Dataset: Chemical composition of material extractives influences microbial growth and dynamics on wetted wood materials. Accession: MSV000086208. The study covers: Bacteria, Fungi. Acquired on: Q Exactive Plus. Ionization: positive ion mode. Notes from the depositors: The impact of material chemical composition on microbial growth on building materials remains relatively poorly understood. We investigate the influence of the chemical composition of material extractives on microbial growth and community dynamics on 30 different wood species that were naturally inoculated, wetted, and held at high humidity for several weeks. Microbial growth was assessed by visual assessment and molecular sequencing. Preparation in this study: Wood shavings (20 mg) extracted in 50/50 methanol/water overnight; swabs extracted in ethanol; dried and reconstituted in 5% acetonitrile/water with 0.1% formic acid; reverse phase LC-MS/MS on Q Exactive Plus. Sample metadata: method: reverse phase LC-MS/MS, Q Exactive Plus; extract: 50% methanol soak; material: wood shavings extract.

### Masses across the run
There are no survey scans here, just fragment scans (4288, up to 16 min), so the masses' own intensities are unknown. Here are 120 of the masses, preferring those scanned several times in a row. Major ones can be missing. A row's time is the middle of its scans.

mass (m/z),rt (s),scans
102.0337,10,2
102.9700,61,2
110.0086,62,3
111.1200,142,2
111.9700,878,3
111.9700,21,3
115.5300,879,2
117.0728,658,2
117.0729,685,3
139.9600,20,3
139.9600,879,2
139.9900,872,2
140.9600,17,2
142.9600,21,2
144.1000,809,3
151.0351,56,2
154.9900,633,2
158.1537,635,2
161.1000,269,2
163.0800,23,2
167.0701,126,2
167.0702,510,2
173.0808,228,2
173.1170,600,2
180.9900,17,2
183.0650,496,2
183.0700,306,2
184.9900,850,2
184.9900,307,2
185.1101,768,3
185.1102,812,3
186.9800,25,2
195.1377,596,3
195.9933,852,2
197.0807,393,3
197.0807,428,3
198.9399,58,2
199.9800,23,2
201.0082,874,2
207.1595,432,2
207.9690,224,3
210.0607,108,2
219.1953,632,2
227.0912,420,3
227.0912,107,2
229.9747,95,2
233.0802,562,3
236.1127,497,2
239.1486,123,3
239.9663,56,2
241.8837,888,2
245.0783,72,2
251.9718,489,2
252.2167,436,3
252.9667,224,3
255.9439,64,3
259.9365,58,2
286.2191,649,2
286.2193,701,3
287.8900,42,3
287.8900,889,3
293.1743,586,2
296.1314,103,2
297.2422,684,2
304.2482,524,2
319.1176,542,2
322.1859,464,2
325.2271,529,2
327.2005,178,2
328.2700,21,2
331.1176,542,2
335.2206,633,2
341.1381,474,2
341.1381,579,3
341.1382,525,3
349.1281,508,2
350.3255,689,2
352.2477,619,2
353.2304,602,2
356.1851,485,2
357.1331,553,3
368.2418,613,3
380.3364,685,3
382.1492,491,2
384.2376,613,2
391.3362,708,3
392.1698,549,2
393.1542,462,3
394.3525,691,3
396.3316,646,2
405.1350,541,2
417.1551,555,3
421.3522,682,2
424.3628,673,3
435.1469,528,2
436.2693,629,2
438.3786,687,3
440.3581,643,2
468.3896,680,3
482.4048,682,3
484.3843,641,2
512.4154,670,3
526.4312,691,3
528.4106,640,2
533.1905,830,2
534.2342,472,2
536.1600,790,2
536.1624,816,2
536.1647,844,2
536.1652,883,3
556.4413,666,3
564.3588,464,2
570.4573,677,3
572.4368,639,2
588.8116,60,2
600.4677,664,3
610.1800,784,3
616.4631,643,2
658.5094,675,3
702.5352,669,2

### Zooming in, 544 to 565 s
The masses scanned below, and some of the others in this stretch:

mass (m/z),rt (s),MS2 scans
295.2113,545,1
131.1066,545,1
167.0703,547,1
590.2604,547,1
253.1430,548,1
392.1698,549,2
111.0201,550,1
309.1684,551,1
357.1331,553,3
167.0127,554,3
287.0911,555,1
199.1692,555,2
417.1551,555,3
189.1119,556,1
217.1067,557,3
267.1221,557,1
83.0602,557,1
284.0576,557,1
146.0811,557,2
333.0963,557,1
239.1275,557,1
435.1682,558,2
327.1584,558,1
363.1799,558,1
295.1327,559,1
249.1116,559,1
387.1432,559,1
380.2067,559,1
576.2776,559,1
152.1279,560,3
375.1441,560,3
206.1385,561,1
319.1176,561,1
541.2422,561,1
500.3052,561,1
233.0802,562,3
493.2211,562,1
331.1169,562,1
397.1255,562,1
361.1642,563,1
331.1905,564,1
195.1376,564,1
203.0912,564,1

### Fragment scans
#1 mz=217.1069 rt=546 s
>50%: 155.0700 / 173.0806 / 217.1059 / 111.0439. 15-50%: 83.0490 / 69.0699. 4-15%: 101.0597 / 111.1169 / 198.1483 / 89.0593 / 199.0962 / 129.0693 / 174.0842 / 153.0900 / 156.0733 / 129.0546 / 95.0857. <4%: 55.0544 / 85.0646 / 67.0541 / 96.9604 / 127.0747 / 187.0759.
Assigned ions: 173.0806 C8H13O4+, 155.0700 C8H11O3+, 111.0439 C6H7O2+, 83.0490 C5H7O+. Tentatively Lactone G (AA-DEG), O=C1CCCCC(=O)OCCOCCO1 (C10H16O5, [M+H]+). (p = 0.66).
Candidates, with the chance of each: Lactone G (AA-DEG), O=C1CCCCC(=O)OCCOCCO1 as [M+H]+, p=0.66; bis(2-hydroxyethyl) hexanedioate, O=C(CCCCC(=O)OCCO)OCCO as [M+H-H2O]+, p=0.07; 6-[2-(2-hydroxyethoxy)ethoxy]-6-oxohexanoic acid, O=C(O)CCCCC(=O)OCCOCCO as [M+H-H2O]+, p=0.06; none of these, p=0.21

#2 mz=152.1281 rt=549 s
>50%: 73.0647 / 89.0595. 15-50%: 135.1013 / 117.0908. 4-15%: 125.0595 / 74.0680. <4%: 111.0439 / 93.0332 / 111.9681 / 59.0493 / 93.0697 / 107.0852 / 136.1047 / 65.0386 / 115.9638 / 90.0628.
Losses from the precursor: NH3 to 135.1013, H2O + NH3 to 117.0908. Fragments: 89.0595 C4H9O2+, 73.0647 C4H9O+. Tentatively 2-(2-Ethoxyethoxy)ethanol, CCOCCOCCO (C6H14O3, [M+NH4]+). (p = 0.50). Likely class: Organooxygen compounds.
Candidates for C6H14O3 [M+NH4]+, with the chance of each: 2-(2-Ethoxyethoxy)ethanol, CCOCCOCCO, p=0.50; none of these, p=0.50

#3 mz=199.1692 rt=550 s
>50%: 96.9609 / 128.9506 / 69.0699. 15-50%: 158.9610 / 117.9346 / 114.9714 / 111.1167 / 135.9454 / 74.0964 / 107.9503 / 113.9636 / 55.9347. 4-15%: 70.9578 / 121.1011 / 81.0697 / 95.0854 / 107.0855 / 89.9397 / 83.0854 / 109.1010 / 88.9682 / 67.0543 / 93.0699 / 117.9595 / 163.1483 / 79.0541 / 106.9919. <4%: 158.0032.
Assigned ions: 121.1011 C9H13+, 111.1167 C8H15+, 69.0699 C5H9+. Ion formula probably C12H23O2+. Some main peaks are unassigned, so the spectrum may be mixed.

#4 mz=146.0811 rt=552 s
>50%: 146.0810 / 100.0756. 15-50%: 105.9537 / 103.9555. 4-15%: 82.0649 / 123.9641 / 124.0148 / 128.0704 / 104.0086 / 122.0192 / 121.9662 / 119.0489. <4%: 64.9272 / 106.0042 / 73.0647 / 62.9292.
Likely formula C6H11NO3 ([M+H]+, ion C6H12NO3+). (p = 0.98).
Candidates for C6H11NO3 [M+H]+, with the chance of each: CN1CC(O)CC1C(=O)O, p=0.05; O=C(O)C1CCC(O)CN1, p=0.05; O=C(O)C1CC(O)CCN1, p=0.03; none of these, p=0.87

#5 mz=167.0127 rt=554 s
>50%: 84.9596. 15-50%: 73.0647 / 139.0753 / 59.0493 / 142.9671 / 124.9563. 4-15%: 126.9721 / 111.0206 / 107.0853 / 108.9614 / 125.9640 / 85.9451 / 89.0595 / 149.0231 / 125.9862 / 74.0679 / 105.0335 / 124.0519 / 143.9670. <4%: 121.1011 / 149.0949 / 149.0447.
Small ions: 59.0493 C3H7O+.

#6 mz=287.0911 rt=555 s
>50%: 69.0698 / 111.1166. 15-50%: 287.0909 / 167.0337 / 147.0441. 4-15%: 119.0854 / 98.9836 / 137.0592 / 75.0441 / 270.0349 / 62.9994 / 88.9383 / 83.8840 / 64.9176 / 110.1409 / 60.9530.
Ion formula probably C16H15O5+. (p = 0.59)

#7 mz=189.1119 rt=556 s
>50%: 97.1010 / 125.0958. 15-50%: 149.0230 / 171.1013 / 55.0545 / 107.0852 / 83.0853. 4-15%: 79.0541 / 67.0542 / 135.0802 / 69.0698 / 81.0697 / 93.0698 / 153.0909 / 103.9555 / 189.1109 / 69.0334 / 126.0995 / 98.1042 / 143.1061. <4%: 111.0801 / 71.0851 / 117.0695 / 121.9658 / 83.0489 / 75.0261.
Peaks explained: 125.0958 C8H13O+, 97.1010 C7H13+. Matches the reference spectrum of Azelaic acid. Formula C9H16O4, ion [M+H]+, structure O=C(O)CCCCCCCC(=O)O. Shorthand FA 9:1;O2. A positional isomer or stereoisomer could give the same spectrum.

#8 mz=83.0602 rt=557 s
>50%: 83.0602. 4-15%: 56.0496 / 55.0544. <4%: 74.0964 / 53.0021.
Likely formula C4H6N2 ([M+H]+, ion C4H7N2+). (p = 0.96).
Candidates for C4H6N2 [M+H]+, with the chance of each: Fomepizole, Cc1cn[nH]c1, p=0.38; 4-methylimidazole, Cc1cnc[nH]1, p=0.07; none of these, p=0.55

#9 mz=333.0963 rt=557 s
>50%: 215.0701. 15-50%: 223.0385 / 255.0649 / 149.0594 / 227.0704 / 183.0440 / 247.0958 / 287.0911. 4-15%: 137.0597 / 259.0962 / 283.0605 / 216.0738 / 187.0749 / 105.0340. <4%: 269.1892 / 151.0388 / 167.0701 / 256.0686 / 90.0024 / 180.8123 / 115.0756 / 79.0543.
Likely formula C17H16O7 ([M+H]+, ion C17H17O7+). (p = 0.94)

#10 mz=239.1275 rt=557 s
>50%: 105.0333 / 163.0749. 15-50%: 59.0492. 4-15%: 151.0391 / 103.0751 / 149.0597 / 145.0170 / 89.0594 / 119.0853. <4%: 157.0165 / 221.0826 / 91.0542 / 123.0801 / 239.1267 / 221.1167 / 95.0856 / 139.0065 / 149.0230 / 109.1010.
Assigned product ions: 163.0749 C10H11O2+, 105.0333 C7H5O+, 59.0492 C3H7O+. Likely formula C13H18O4 ([M+H]+, ion C13H19O4+). (p = 0.98).
Candidates for C13H18O4 [M+H]+, with the chance of each: 2-[2-(2-methoxyethoxy)ethoxy]-1-phenylethanone, COCCOCCOCC(=O)c1ccccc1, p=0.14; 1-(2-hydroxypropoxy)propan-2-yl benzoate, CC(O)COCC(C)OC(=O)c1ccccc1, p=0.09; none of these, p=0.77

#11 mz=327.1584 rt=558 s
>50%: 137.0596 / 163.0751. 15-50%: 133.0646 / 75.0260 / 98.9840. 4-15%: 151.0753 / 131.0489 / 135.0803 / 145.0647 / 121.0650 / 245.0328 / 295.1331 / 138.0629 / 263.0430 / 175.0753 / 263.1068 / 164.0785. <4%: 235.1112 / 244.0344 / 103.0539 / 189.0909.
The ion is C20H23O4+. (p = 1.00)

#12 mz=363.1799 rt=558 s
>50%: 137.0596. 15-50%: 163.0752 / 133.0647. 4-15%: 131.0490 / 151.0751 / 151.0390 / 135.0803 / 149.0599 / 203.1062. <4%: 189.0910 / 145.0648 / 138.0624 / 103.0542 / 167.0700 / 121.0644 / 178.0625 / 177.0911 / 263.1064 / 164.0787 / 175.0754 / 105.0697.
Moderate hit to Secoisolariciresinol, COc1cc(CC(CO)C(CO)Cc2ccc(O)c(OC)c2)ccc1O; C20H26O6 as [M+H]+. The formula is firmer than the structure.

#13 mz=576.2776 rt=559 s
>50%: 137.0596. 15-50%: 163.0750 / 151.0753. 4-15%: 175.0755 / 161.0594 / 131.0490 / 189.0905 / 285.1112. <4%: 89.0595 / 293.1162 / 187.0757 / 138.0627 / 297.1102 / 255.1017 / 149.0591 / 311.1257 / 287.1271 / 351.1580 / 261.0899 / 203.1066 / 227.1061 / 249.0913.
Tentatively COc1cc(CC(CO)C(CO)Cc2ccc(OC(CO)C(O)c3ccc(O)c(OC)c3)c(OC)c2)ccc1O or a related isomer (C30H38O10, [M+NH4]+). (p = 0.52).
Candidates for C30H38O10 [M+NH4]+, with the chance of each: COc1cc(CC(CO)C(CO)Cc2ccc(OC(CO)C(O)c3ccc(O)c(OC)c3)c(OC)c2)ccc1O, p=0.33; none of these, p=0.67

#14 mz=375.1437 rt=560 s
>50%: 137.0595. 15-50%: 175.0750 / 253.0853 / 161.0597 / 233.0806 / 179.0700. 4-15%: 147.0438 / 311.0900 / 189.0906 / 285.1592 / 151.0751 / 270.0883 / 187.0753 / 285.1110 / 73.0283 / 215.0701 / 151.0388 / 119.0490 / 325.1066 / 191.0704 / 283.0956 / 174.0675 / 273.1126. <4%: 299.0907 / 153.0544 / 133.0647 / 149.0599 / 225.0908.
Assigned product ions: 253.0853 C16H13O3+, 175.0750 C11H11O2+, 137.0595 C8H9O2+. The ion is C20H23O7+. (p = 1.00)

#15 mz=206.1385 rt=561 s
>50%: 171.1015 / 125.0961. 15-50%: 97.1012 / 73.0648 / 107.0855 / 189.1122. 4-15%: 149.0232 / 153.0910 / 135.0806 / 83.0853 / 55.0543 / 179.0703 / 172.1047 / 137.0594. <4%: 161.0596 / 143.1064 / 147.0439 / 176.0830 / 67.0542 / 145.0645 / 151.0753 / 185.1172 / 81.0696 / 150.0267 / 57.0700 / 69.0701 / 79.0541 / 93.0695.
Likely formula C9H16O4 ([M+NH4]+, ion C9H20NO4+). (p = 0.99). Likely class: Fatty Acyls.
Candidates for C9H16O4 [M+NH4]+, with the chance of each: Azelaic acid, O=C(O)CCCCCCCC(=O)O, p=0.36; none of these, p=0.64

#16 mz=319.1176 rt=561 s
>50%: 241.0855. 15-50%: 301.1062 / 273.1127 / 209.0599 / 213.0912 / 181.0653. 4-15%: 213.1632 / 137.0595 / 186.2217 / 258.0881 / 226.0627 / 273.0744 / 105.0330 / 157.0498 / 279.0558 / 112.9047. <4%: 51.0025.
Likely formula C17H18O6 ([M+H]+, ion C17H19O6+). (p = 0.91)

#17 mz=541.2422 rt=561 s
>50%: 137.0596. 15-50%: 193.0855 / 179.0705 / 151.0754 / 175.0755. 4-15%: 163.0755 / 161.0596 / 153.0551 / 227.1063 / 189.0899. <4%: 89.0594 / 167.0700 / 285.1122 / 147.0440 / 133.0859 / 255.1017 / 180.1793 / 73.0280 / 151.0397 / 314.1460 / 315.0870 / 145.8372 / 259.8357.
The ion is C30H37O9+. (p = 0.97)

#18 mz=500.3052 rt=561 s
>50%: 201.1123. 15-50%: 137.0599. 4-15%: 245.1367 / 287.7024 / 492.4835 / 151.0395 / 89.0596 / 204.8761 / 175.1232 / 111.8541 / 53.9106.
Small ions: 89.0596 C4H9O2+. Formula candidates: C22H46NO11+ 0.38.

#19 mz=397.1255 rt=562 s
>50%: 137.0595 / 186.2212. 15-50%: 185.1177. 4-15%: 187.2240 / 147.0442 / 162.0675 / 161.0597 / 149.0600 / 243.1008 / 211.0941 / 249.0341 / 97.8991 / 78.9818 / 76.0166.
Likely formula C20H22O7 ([M+Na]+, ion C20H22NaO7+). (p = 0.86).
Candidates for C20H22O7 [M+Na]+, with the chance of each: Nortrachelogenin, COc1cc(CC2COC(=O)C2(O)Cc2ccc(O)c(OC)c2)ccc1O, p=0.25; COc1ccc(CC2COc3c(OC)c(O)c(C)c(OC)c3C2=O)c(O)c1, p=0.06; COc1ccc(CC2COc3cc(OC)c(OC)c(OC)c3C2=O)cc1O, p=0.03; none of these, p=0.66

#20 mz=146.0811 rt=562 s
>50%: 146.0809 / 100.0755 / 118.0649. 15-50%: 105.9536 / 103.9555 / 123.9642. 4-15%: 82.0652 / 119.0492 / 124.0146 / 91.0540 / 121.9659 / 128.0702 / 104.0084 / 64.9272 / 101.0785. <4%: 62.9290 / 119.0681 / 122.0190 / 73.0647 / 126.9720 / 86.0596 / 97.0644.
Losses from the precursor: CH2O2 to 100.0755, CH2O2 + H2O to 82.0652. Fragment formulas: 128.0702 C6H10NO2+, 100.0755 C5H10NO+, 82.0652 C5H8N+. Likely formula C6H11NO3 ([M+H]+, ion C6H12NO3+).

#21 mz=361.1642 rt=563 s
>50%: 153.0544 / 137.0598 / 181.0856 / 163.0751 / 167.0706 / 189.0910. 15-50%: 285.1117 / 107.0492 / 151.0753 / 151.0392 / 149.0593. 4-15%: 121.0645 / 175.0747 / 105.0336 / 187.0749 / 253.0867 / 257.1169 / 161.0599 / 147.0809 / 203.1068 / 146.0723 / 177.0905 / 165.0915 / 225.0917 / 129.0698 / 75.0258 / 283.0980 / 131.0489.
Assigned product ions: 153.0544 C8H9O3+, 137.0598 C8H9O2+. The ion is C20H25O6+. (p = 1.00)

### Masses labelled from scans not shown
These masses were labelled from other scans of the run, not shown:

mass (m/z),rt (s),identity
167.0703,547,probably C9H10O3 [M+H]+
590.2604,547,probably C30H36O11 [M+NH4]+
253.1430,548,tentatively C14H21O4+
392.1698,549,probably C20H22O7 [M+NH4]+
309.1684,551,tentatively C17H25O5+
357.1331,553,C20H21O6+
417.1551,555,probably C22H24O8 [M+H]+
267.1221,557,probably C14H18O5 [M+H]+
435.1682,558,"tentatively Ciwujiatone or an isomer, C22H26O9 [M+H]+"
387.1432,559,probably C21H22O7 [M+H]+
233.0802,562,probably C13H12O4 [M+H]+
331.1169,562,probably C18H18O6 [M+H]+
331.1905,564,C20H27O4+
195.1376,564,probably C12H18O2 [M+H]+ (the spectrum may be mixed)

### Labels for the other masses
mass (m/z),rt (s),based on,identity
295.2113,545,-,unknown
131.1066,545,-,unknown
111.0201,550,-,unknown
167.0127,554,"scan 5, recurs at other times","unknown (perhaps background, or a peak's tail)"
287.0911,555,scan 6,tentatively C16H15O5+
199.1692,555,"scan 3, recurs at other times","tentatively C12H23O2+ (the spectrum may be mixed) (perhaps background, or a peak's tail)"
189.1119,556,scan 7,"putatively Azelaic acid, C9H16O4 [M+H]+"
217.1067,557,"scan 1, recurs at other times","tentatively Lactone G (AA-DEG), C10H16O5 [M+H]+, usually a lab contaminant (perhaps background, or a peak's tail)"
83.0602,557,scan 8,probably C4H6N2 [M+H]+
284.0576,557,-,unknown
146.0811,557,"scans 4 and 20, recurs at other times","probably C6H11NO3 [M+H]+ (perhaps background, or a peak's tail)"
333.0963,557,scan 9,probably C17H16O7 [M+H]+
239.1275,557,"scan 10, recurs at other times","probably C13H18O4 [M+H]+ (perhaps background, or a peak's tail)"
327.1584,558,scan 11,C20H23O4+
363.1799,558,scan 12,"tentatively Secoisolariciresinol or an isomer, C20H26O6 [M+H]+"
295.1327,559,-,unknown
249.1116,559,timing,probably [M+H-H2O]+ of the molecule that gives 267.1221 (C14H18O5)
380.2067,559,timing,probably [M+NH4]+ of the molecule that gives 363.1799 (tentatively Secoisolariciresinol or an isomer)
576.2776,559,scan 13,"tentatively COc1cc(CC(CO)C(CO)Cc2ccc(OC(CO)C(O)c3ccc(O)c(OC)c3)c(OC)c2)ccc1O or an isomer, C30H38O10 [M+NH4]+"
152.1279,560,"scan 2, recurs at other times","tentatively 2-(2-Ethoxyethoxy)ethanol, C6H14O3 [M+NH4]+, usually a lab contaminant (perhaps background, or a peak's tail)"
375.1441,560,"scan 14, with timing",probably [M+H]+ of the molecule that gives 397.1255 (C20H22O7)
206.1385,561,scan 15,probably C9H16O4 [M+NH4]+
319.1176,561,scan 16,probably C17H18O6 [M+H]+
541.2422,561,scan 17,C30H37O9+
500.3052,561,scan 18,unknown
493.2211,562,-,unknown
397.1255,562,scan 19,probably C20H22O7 [M+Na]+
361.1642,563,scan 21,C20H25O6+
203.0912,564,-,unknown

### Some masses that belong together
- At 557 s, 2 masses probably come from one molecule, C14H18O5: 267.1221 [M+H]+ and 249.1116 [M+H-H2O]+.
- At 558 s, 2 masses probably come from one molecule, tentatively Secoisolariciresinol or an isomer (C20H26O6): 363.1799 [M+H]+ and 380.2067 [M+NH4]+.
- At 562 s, 2 masses probably come from one molecule, C20H22O7: 397.1255 [M+Na]+ and 375.1441 [M+H]+.